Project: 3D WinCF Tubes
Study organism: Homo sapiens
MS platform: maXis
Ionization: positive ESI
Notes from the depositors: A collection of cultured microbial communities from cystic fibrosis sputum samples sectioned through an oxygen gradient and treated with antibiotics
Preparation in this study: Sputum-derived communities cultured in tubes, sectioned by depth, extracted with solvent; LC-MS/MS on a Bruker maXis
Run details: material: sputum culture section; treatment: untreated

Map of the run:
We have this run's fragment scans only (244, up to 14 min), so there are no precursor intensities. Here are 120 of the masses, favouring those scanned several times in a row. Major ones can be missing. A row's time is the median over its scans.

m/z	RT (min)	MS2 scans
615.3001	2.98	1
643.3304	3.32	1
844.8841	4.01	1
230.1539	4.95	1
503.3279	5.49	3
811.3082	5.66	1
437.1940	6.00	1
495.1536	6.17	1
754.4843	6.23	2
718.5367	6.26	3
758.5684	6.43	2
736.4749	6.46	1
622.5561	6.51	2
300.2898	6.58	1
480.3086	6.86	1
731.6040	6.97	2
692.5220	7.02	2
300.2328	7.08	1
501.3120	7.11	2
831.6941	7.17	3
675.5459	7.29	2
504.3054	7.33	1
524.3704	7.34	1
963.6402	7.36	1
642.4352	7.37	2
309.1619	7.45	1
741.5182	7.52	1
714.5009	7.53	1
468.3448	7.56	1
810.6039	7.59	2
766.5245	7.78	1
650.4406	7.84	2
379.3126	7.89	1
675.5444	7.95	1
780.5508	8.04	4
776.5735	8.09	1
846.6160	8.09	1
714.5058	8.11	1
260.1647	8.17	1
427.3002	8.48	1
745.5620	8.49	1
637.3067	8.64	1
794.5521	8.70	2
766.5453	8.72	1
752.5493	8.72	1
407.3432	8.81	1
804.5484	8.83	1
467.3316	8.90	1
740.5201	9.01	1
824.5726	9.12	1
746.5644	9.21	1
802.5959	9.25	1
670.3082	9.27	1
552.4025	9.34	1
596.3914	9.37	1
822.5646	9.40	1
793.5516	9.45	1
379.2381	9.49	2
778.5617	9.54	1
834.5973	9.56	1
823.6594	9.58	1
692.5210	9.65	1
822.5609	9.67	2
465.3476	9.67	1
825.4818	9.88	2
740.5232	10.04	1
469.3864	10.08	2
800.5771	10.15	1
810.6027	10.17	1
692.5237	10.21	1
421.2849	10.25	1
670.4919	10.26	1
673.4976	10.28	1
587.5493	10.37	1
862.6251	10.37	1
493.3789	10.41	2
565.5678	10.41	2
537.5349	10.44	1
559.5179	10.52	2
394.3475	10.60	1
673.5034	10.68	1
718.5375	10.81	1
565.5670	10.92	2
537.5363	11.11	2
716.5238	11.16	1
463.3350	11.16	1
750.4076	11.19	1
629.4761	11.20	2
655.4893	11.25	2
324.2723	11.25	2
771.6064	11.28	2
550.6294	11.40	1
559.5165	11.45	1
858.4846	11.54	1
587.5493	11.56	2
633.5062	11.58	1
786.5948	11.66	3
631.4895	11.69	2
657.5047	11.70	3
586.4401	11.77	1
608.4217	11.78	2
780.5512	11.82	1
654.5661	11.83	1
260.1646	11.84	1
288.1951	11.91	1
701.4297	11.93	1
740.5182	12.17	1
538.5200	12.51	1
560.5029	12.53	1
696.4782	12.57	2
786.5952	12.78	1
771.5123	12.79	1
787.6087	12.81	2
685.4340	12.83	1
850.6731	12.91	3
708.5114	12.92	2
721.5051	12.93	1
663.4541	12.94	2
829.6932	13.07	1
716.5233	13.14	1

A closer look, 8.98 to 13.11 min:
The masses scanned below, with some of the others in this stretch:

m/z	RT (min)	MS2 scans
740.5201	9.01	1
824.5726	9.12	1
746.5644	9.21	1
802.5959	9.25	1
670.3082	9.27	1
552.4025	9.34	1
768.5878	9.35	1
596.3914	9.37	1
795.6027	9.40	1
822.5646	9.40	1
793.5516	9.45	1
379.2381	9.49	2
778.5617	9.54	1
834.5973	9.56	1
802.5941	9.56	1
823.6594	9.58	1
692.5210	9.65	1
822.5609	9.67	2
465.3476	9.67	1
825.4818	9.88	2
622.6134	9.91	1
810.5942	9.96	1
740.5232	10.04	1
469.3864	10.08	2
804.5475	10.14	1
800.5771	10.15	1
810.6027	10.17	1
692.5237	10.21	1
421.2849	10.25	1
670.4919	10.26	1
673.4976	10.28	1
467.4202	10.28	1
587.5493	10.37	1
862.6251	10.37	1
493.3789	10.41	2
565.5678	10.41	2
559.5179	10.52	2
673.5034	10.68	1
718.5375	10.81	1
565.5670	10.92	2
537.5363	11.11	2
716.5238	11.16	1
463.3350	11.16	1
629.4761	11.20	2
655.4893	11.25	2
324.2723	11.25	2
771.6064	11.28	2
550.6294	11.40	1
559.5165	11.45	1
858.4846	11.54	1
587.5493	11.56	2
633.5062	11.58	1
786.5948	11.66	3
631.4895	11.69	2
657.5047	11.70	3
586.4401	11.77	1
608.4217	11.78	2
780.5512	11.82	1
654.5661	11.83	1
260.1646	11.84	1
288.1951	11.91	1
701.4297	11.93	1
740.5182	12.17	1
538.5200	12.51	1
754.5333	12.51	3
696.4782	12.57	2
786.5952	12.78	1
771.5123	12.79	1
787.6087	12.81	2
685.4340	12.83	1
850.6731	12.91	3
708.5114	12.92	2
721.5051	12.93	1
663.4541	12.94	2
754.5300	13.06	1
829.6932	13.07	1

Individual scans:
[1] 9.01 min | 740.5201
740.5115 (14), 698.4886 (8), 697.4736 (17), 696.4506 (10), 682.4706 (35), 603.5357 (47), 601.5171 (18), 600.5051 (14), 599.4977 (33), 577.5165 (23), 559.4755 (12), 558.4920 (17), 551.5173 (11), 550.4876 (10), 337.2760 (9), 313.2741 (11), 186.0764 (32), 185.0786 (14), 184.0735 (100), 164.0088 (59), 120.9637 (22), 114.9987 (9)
Best ion formula, uncertain: C41H75NO8P+. Confidence 0.57. Likely class: Glycerophospholipids.
Peak formulas, by exact mass: 740.5115 = precursor; 697.4736 = C39H70O8P+ (loss of C2H5N); 603.5357 = C39H71O4+; 601.5171 = C39H69O4+; 600.5051 = C35H71NO4P+; 599.4977 = C39H67O4+; 577.5165 = C37H69O4+; 551.5173 = C39H67O+; 313.2741 = C19H37O3+; 164.0088 = C4H7NO4P+

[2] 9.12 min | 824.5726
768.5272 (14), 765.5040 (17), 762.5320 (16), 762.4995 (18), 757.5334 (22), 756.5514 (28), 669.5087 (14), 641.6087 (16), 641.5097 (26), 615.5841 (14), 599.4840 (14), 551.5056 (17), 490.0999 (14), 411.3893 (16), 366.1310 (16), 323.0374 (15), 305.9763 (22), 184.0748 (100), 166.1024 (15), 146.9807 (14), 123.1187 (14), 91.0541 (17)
A weak lead: PC 38:5;O, C46H82NO9P, [M+H]+. This scan alone may not settle the call. Confidence 0.68.
Peak formulas, by exact mass: 765.5040 = C43H74O9P+ (loss of C3H9N); 762.4995 = C43H73NO8P+; 757.5334 = C42H78O9P+ (loss of C4H5N); 756.5514 = C42H79NO8P+ (loss of C4H4O); 91.0541 = C7H7+

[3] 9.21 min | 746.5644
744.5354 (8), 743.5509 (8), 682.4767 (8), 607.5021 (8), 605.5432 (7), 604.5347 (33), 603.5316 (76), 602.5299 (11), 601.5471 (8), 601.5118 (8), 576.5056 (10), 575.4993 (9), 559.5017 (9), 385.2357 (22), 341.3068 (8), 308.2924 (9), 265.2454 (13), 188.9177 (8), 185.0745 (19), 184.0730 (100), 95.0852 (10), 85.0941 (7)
Best ion formula, uncertain: C41H81NO8P+. Confidence 0.74. Likely class: Glycerophospholipids.
Peak formulas, by exact mass: 607.5021 = C34H72O6P+; 603.5316 = C39H71O4+; 576.5056 = C33H71NO4P+; 575.4993 = C37H67O4+; 559.5017 = C37H67O3+; 308.2924 = C20H38NO+; 95.0852 = C7H11+

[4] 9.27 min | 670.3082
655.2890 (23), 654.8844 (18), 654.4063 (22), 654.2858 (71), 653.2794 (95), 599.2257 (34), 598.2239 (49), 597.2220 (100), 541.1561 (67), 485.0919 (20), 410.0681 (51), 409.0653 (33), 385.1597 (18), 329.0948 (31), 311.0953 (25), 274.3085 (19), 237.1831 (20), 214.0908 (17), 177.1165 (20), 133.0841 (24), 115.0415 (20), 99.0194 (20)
Precursor loses NH3 to 653.2794. No formula scored well. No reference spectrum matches.

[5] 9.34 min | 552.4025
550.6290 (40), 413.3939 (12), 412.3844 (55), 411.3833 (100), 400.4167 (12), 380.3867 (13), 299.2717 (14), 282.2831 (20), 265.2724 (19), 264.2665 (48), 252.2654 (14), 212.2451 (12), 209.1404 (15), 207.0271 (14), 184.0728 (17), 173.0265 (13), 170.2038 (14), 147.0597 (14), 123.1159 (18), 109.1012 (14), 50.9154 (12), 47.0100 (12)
Best ion formula, uncertain: C28H59NO7P+. Confidence 0.57. Likely class: Glycerophospholipids.
Peak formulas, by exact mass: 413.3939 = C26H53O3+; 411.3833 = C26H51O3+; 380.3867 = C25H50NO+; 299.2717 = C22H35+; 264.2665 = C18H34N+; 123.1159 = C9H15+; 109.1012 = C8H13+

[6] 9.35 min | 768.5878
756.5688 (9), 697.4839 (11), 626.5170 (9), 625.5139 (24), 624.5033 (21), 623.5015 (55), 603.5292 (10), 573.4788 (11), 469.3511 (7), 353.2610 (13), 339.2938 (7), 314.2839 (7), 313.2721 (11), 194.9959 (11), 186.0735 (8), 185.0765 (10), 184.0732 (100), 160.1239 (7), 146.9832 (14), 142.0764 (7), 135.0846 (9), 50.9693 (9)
Best ion formula, uncertain: C44H83NO7P+. Confidence 0.74. Likely class: Glycerophospholipids.
Peak formulas, by exact mass: 314.2839 = C22H36N+; 313.2721 = C19H37O3+; 146.9832 = C4H4O4P+

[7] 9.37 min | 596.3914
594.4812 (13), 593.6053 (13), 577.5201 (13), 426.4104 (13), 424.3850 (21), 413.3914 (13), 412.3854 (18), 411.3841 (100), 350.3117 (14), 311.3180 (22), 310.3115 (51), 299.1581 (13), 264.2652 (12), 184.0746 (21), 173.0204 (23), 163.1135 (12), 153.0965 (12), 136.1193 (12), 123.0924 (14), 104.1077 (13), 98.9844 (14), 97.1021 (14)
A weak lead: PS O-23:0, C29H58NO9P, [M+H]+. Confidence 0.57.
Peak formulas, by exact mass: 411.3841 = C26H51O3+; 310.3115 = C20H40NO+; 299.1581 = C12H28O6P+; 173.0204 = C3H10O6P+; 104.1077 = C5H14NO+; 98.9844 = H4O4P+; 97.1021 = C7H13+

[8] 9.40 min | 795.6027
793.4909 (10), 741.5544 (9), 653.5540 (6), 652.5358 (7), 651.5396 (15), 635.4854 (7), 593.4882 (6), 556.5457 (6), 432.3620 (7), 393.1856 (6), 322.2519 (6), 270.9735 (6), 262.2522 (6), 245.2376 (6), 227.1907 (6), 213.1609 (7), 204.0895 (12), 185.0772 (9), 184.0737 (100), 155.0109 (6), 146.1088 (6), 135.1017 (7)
A weak lead: SM 40:5;O3, C45H83N2O7P, [M+H]+. Confidence 0.57.
Peak formulas, by exact mass: 741.5544 = C41H78N2O7P+ (loss of C4H6); 556.5457 = C38H70NO+; 262.2522 = C18H32N+; 213.1609 = C11H21N2O2+; 135.1017 = C6H15O3+

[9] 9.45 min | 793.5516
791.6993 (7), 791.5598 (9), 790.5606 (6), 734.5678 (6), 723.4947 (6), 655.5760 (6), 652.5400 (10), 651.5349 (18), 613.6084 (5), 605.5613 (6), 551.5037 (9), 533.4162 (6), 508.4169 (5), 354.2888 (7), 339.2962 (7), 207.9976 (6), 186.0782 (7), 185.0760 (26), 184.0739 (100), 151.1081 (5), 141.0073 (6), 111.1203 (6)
Best ion formula, uncertain: C45H79NO8P+. What was isolated is the M+1 isotope of that ion. Confidence 0.70.

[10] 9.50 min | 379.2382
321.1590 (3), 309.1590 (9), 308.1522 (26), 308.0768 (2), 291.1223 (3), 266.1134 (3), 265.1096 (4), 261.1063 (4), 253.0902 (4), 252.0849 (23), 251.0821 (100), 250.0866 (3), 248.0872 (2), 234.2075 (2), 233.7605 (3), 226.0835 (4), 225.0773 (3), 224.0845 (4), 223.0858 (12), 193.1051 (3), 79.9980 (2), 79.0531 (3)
Ion C24H31N2O2+, likely [M+H]+ of C24H30N2O2; structure open. Confidence 0.94. Likely class: Anthracenes.
Structure candidates for C24H30N2O2 [M+H]+, most likely first: 1,4-bis(pentylamino)anthracene-9,10-dione, CCCCCNc1ccc(NCCCCC)c2c1C(=O)c1ccccc1C2=O: 51%; 1,4-bis(3-methylbutylamino)anthracene-9,10-dione, CC(C)CCNc1ccc(NCCC(C)C)c2c1C(=O)c1ccccc1C2=O: 10%; not listed: 39%
Peak formulas, by exact mass: 309.1590 = C19H21N2O2+ (loss of C5H10); 251.0821 = C15H11N2O2+; 226.0835 = C14H12NO2+; 223.0858 = C14H11N2O+

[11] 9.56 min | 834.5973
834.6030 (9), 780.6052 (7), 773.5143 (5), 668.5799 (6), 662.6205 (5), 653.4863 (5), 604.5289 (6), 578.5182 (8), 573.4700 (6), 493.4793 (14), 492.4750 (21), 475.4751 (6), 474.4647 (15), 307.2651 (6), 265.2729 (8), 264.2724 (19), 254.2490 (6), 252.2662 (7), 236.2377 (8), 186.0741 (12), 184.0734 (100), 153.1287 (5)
Fragments are those of a phosphatidylcholine. Mass fits PC 40:6, C48H84NO8P, as [M+H]+.
Peak formulas, by exact mass: 834.6030 = precursor; 662.6205 = C46H80NO+; 604.5289 = C38H70NO4+; 493.4793 = C36H61+; 492.4750 = C32H62NO2+; 474.4647 = C32H60NO+; 254.2490 = C16H32NO+; 252.2662 = C17H34N+; 236.2377 = C16H30N+; 186.0741 = C8H12NO4+

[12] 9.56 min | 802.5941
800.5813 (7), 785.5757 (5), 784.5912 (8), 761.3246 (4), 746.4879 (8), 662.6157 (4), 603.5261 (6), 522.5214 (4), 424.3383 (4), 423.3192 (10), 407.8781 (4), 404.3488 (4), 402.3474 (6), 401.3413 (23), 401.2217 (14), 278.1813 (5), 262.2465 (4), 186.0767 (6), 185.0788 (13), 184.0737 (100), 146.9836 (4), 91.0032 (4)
Ion C44H85NO9P+, likely [M+H]+ of C44H84NO9P; structure open. Confidence 0.79. Likely class: Glycerophospholipids.
Peak formulas, by exact mass: 522.5214 = C34H68NO2+; 424.3383 = C25H46NO4+; 401.3413 = C27H45O2+; 91.0032 = C2H3O4+

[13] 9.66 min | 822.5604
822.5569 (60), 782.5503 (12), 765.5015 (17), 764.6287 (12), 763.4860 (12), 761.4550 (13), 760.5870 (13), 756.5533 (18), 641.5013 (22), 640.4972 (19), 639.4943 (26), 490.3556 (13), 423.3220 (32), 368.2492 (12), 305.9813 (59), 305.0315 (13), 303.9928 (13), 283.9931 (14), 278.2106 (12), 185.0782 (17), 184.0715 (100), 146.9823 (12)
A weak lead: PC 38:6;O, C46H80NO9P, [M+H]+. This scan alone may not settle the call. Confidence 0.69.
Peak formulas, by exact mass: 822.5569 = precursor; 765.5015 = C43H74O9P+ (loss of C3H7N); 763.4860 = C43H72O9P+ (loss of C3H9N); 756.5533 = C42H79NO8P+ (loss of C4H2O); 283.9931 = C10H7NO7P+; 278.2106 = C17H28NO2+; 146.9823 = C4H4O4P+

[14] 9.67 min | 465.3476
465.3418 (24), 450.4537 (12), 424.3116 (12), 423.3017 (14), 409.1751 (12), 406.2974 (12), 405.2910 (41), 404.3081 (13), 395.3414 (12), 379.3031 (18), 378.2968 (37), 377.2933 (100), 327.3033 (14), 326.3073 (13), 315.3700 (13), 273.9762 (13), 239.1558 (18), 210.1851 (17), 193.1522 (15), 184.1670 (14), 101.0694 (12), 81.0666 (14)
Precursor loses C3H6 to 423.3017. Small ions: 101.0694 C4H9N2O+. No formula scored well. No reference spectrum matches.

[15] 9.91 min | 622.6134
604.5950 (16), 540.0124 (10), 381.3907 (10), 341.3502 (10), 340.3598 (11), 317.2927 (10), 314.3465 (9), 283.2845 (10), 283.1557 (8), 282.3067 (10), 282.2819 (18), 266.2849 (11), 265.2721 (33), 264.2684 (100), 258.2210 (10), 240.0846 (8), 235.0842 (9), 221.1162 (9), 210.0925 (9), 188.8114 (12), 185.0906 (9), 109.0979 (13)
Ion C40H80NO3+, likely [M+H]+ of C40H79NO3; structure open. Confidence 0.74. Likely class: Sphingolipids.
Peak formulas, by exact mass: 266.2849 = C18H36N+; 264.2684 = C18H34N+; 258.2210 = C18H28N+

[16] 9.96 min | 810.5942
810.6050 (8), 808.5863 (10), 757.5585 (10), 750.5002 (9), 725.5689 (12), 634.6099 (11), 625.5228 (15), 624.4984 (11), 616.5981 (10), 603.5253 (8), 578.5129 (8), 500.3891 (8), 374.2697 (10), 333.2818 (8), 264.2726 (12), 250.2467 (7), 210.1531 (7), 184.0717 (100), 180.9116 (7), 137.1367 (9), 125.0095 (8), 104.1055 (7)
Likely the lipid PC 38:4 (C46H84NO8P, [M+H]+). Confidence 0.74.
Peak formulas, by exact mass: 810.6050 = precursor; 634.6099 = C41H80NO3+; 624.4984 = C33H71NO7P+; 616.5981 = C41H78NO2+; 578.5129 = C36H68NO4+; 374.2697 = C23H36NO3+; 104.1055 = C5H14NO+

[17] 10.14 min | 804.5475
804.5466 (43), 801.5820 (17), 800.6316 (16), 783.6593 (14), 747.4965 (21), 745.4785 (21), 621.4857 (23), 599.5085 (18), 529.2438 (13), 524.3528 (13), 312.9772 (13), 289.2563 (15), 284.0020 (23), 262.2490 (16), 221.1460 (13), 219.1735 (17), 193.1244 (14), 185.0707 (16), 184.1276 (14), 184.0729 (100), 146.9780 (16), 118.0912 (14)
Best ion formula, uncertain: C46H79NO8P+. This scan alone may not settle the call.

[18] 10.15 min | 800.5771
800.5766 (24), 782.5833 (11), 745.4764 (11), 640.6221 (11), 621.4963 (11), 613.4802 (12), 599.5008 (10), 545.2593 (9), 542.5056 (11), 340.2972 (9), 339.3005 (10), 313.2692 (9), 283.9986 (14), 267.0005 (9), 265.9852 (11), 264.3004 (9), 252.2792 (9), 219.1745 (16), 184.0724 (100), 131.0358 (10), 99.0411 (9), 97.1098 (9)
A weak lead: PC 36:3;O, C44H82NO9P, [M+H]+. Confidence 0.57.
Peak formulas, by exact mass: 800.5766 = precursor; 613.4802 = C32H70O8P+; 599.5008 = C39H67O4+; 340.2972 = C24H38N+; 339.3005 = C25H39+; 219.1745 = C15H23O+

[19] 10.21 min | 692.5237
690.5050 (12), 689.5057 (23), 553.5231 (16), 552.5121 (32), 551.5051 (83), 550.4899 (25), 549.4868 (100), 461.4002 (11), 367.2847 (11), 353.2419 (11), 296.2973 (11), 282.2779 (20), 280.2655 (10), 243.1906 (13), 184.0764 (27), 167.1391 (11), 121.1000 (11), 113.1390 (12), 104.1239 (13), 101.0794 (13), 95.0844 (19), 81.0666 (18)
Best ion formula, uncertain: C37H75NO8P+. Confidence 0.74. Likely class: Glycerophospholipids.
Peak formulas, by exact mass: 551.5051 = C35H67O4+; 549.4868 = C35H65O4+; 367.2847 = C22H39O4+; 353.2419 = C17H38O5P+; 282.2779 = C18H36NO+; 121.1000 = C9H13+; 95.0844 = C7H11+

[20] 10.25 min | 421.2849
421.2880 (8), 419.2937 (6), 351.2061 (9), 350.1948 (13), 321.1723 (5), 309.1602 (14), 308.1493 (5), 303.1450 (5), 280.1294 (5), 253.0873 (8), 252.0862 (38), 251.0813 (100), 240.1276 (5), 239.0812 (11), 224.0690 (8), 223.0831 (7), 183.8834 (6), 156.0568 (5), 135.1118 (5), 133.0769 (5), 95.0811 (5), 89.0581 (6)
Ion C27H37N2O2+, likely [M+H]+ of C27H36N2O2; structure open. Confidence 0.81. Likely class: Anthracenes.
Structure candidates for C27H36N2O2 [M+H]+, most likely first: 1-(2-ethylhexylamino)-4-(pentylamino)anthracene-9,10-dione, CCCCCNc1ccc(NCC(CC)CCCC)c2c1C(=O)c1ccccc1C2=O: 37%; CCCCC(CC)CNc1ccc(NCCC(C)C)c2c1C(=O)c1ccccc1C2=O: 12%; not listed: 51%
Peak formulas, by exact mass: 421.2880 = precursor; 351.2061 = C22H27N2O2+ (loss of C5H10); 309.1602 = C19H21N2O2+; 251.0813 = C15H11N2O2+; 239.0812 = C14H11N2O2+; 224.0690 = C14H10NO2+; 135.1118 = C5H15N2O2+; 133.0769 = C8H9N2+

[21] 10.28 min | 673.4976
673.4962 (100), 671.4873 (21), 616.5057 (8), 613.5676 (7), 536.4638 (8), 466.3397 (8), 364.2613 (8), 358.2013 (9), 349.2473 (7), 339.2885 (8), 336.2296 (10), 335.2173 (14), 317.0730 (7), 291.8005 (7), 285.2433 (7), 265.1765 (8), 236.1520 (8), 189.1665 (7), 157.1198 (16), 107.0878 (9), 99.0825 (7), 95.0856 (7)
Best ion formula, uncertain: C39H70NaO7+. This ion alone may not settle the call.

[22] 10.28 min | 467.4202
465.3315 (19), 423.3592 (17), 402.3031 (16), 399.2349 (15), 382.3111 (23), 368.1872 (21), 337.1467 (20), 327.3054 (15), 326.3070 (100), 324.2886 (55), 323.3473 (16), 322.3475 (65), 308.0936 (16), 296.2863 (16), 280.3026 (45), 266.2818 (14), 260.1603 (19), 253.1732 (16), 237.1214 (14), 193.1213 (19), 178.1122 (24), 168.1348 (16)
Best ion formula, uncertain: C28H55N2O3+.

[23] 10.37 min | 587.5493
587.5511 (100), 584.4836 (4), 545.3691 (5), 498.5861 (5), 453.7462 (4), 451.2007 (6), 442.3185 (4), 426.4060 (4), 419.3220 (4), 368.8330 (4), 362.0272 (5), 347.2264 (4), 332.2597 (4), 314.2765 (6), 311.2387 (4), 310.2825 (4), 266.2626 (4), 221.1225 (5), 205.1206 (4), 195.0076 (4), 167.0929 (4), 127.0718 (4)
Best ion formula, uncertain: C36H72N2NaO2+. This ion alone may not settle the call.

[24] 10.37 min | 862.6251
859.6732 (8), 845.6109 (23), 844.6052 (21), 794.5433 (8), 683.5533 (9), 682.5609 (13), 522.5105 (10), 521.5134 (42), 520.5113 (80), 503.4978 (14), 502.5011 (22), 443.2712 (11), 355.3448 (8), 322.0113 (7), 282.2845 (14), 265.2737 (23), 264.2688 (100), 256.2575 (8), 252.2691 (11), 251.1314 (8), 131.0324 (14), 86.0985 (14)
Ion C46H88NO13+, likely [M+H]+ of C46H87NO13; structure open. Confidence 0.99. Likely class: Sphingolipids.
Peak formulas, by exact mass: 844.6052 = C46H86NO12+ (loss of H2O); 683.5533 = C44H75O5+; 682.5609 = C40H76NO7+; 520.5113 = C34H66NO2+; 443.2712 = C34H35+; 264.2688 = C18H34N+; 252.2691 = C17H34N+; 131.0324 = C5H7O4+

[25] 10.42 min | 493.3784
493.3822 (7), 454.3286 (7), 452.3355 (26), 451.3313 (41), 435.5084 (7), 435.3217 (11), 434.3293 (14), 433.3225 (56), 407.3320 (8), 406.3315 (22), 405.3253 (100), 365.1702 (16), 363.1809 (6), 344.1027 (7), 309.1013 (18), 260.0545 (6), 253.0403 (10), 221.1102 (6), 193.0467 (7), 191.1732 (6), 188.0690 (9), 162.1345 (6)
Precursor loses C3H6 to 451.3313. Tentative formulas, best first: C32H49N2O2+, score 0.36. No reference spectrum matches.

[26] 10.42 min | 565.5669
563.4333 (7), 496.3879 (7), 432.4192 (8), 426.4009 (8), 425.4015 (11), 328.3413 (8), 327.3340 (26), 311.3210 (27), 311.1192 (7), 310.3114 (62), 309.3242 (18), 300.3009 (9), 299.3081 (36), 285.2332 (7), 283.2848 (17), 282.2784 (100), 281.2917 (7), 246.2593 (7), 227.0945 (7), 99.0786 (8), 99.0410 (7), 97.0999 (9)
Tentatively N-[2-(hexadecanoylamino)ethyl]octadecanamide, CCCCCCCCCCCCCCCCCC(=O)NCCNC(=O)CCCCCCCCCCCCCCC or a related isomer (C36H72N2O2, [M+H]+). This scan alone may not settle the call. Confidence 0.69.
Peak formulas, by exact mass: 327.3340 = C20H43N2O+; 310.3114 = C20H40NO+; 309.3242 = C20H41N2+; 282.2784 = C18H36NO+; 281.2917 = C18H37N2+; 97.0999 = C7H13+

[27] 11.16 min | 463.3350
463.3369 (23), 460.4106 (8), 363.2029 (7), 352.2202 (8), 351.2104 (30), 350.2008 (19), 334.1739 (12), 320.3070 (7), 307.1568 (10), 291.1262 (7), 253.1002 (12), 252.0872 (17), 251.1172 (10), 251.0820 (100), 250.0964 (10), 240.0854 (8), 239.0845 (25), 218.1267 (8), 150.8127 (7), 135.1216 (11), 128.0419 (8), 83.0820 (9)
Tentatively 1,4-bis(octylamino)anthracene-9,10-dione, CCCCCCCCNc1ccc(NCCCCCCCC)c2c1C(=O)c1ccccc1C2=O or a related isomer (C30H42N2O2, [M+H]+). Confidence 0.50. Likely class: Anthracenes. This scan alone may not settle the call.
Peak formulas, by exact mass: 363.2029 = C23H27N2O2+; 253.1002 = C20H13+; 251.1172 = C16H15N2O+; 251.0820 = C15H11N2O2+; 239.0845 = C19H11+

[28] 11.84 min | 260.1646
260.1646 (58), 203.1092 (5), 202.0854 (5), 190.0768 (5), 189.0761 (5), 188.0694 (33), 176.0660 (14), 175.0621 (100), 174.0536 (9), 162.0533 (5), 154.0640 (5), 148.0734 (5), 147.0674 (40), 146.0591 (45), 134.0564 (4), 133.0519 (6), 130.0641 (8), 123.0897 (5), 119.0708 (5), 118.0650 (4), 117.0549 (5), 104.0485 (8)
Tentative: 2-heptyl-3-hydroxy-4(1H)-Quinolone (C16H21NO2, [M+H]+), CCCCCCCc1[nH]c2ccccc2c(=O)c1O, or a close isomer. Compound class: Organoheterocyclic compounds > Quinolines and derivatives.
Peak formulas, by exact mass: 260.1646 = precursor; 202.0854 = C12H12NO2+ (loss of C4H10); 188.0694 = C11H10NO2+ (loss of C5H12); 174.0536 = C10H8NO2+ (loss of C6H14); 162.0533 = C9H8NO2+ (loss of C7H14); 146.0591 = C9H8NO+; 130.0641 = C9H8N+; 118.0650 = C8H8N+; 104.0485 = C7H6N+

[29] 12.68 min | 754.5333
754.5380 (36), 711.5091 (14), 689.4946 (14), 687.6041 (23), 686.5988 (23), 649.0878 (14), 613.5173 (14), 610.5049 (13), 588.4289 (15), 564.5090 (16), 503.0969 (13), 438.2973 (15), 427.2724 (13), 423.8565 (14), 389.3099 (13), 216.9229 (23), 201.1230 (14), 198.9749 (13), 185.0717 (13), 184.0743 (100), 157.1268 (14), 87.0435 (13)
Level 4: C42H77NO8P+.
Peak formulas, by exact mass: 754.5380 = precursor; 613.5173 = C40H69O4+; 438.2973 = C21H45NO6P+; 87.0435 = C4H7O2+

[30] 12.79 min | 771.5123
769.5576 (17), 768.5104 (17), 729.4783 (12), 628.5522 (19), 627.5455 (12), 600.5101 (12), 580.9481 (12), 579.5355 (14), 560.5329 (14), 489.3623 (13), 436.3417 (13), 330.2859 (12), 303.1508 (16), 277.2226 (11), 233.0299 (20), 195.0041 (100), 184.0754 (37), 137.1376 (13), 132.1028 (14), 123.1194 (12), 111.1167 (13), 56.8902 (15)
Small ions: 132.1028 C6H14NO2+, 111.1167 C8H15+. No formula scored well. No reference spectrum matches.

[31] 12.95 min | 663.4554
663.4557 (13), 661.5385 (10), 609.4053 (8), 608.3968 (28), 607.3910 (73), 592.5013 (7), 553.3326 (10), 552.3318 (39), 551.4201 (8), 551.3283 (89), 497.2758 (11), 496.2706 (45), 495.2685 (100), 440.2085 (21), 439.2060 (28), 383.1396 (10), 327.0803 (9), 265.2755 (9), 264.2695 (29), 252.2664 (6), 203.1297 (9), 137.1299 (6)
Formula C42H63O4P, ion [M+H]+. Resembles Tris(2,4-di-tert-butylphenyl)phosphate (CC(C)(C)c1ccc(OP(=O)(Oc2ccc(C(C)(C)C)cc2C(C)(C)C)Oc2ccc(C(C)(C)C)cc2C(C)(C)C)c(C(C)(C)C)c1) but not peak for peak; possibly an isomer. Belongs to Organic phosphoric acids and derivatives.
Peak formulas, by exact mass: 663.4557 = precursor; 607.3910 = C38H56O4P+ (loss of C4H8); 551.3283 = C34H48O4P+; 495.2685 = C30H40O4P+; 383.1396 = C22H24O4P+

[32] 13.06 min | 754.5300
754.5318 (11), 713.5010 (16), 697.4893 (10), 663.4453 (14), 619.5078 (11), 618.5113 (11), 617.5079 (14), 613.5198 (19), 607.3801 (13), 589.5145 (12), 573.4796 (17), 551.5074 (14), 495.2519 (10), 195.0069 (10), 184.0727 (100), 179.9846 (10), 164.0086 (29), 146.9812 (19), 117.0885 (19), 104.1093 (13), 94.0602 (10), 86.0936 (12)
Best ion formula, uncertain: C40H78NNaO8P+. This ion alone may not settle the call. Confidence 0.78.
Peak formulas, by exact mass: 754.5318 = precursor; 713.5010 = C38H75NaO8P+ (loss of C2H3N); 613.5198 = C38H70NaO4+; 164.0086 = C2H8NNaO4P+; 146.9812 = C2H5NaO4P+

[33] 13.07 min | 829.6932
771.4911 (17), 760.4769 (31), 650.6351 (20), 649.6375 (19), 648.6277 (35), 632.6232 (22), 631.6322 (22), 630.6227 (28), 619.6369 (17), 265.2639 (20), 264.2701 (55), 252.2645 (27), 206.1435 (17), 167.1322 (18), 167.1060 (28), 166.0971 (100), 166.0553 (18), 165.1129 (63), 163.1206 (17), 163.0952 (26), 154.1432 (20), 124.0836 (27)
Best ion formula, uncertain: C48H94NO9+. What was isolated is the M+1 isotope of that ion.

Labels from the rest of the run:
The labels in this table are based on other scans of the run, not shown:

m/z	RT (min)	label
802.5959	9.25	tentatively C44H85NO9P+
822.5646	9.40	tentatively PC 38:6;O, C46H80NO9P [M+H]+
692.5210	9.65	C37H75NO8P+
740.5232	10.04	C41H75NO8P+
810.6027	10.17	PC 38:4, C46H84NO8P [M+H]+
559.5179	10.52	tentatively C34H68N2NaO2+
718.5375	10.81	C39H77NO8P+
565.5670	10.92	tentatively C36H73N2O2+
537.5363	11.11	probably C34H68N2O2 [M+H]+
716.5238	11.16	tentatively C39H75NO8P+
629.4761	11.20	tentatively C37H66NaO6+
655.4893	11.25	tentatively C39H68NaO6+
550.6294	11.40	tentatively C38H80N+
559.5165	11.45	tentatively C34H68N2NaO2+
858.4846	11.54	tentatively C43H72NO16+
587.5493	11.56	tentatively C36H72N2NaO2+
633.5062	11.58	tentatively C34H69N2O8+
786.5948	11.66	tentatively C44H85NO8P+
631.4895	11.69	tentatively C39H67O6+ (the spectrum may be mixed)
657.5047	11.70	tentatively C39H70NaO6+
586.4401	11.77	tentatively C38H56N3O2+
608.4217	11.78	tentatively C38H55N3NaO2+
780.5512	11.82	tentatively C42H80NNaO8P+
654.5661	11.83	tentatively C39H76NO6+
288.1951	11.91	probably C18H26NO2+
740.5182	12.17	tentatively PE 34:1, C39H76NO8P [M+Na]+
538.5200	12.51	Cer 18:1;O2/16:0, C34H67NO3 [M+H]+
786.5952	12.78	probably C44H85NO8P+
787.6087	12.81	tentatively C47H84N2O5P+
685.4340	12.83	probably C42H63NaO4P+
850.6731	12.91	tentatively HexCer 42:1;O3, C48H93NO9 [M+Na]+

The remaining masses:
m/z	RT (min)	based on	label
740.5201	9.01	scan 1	tentatively C41H75NO8P+
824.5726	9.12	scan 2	tentatively PC 38:5;O, C46H82NO9P [M+H]+
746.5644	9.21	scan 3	tentatively C41H81NO8P+
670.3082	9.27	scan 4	unlabelled
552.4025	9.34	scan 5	tentatively C28H59NO7P+
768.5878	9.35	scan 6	tentatively C44H83NO7P+
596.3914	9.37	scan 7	tentatively PS O-23:0, C29H58NO9P [M+H]+
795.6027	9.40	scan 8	tentatively SM 40:5;O3, C45H83N2O7P [M+H]+
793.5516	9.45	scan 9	perhaps an isotope peak of C45H79NO8P+
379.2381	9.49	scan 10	probably C24H30N2O2 [M+H]+
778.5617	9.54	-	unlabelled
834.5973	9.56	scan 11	PC 40:6, C48H84NO8P [M+H]+
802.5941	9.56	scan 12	probably C44H84NO9P [M+H]+
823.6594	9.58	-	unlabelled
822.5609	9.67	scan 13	tentatively PC 38:6;O, C46H80NO9P [M+H]+
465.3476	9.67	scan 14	unlabelled
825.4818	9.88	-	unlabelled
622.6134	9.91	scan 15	probably C40H79NO3 [M+H]+
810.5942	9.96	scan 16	likely PC 38:4, C46H84NO8P [M+H]+
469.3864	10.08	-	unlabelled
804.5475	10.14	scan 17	tentatively C46H79NO8P+
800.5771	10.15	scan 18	tentatively PC 36:3;O, C44H82NO9P [M+H]+
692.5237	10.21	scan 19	tentatively C37H75NO8P+
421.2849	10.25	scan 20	probably C27H36N2O2 [M+H]+
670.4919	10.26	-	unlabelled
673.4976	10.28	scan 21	tentatively C39H70NaO7+
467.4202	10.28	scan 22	tentatively C28H55N2O3+
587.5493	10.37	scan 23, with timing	probably [M+Na]+ of the molecule that gives 565.5678 (tentatively N-[2-(hexadecanoylamino)ethyl]octadecanamide or an isomer), usually a lab contaminant
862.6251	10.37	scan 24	probably C46H87NO13 [M+H]+
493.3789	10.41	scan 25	unlabelled
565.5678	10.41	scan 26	tentatively N-[2-(hexadecanoylamino)ethyl]octadecanamide or an isomer, C36H72N2O2 [M+H]+, usually a lab contaminant
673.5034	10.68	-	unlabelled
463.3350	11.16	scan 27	tentatively 1,4-bis(octylamino)anthracene-9,10-dione or an isomer, C30H42N2O2 [M+H]+, usually a lab contaminant
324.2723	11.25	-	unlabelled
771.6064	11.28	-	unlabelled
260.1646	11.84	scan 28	tentatively 2-heptyl-3-hydroxy-4(1H)-Quinolone or an isomer, C16H21NO2 [M+H]+
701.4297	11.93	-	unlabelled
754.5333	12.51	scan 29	C42H77NO8P+
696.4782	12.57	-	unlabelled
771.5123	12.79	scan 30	unlabelled
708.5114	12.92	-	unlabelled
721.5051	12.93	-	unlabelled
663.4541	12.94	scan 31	tentatively Tris(2,4-di-tert-butylphenyl)phosphate or an isomer, C42H63O4P [M+H]+, usually a lab contaminant
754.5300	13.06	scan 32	tentatively C40H78NNaO8P+
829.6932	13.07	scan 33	perhaps an isotope peak of C48H94NO9+

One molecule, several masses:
- At 10.41 min, 2 masses probably come from one molecule, tentatively N-[2-(hexadecanoylamino)ethyl]octadecanamide or an isomer (C36H72N2O2), usually a lab contaminant: 565.5678 [M+H]+ and 587.5493 [M+Na]+.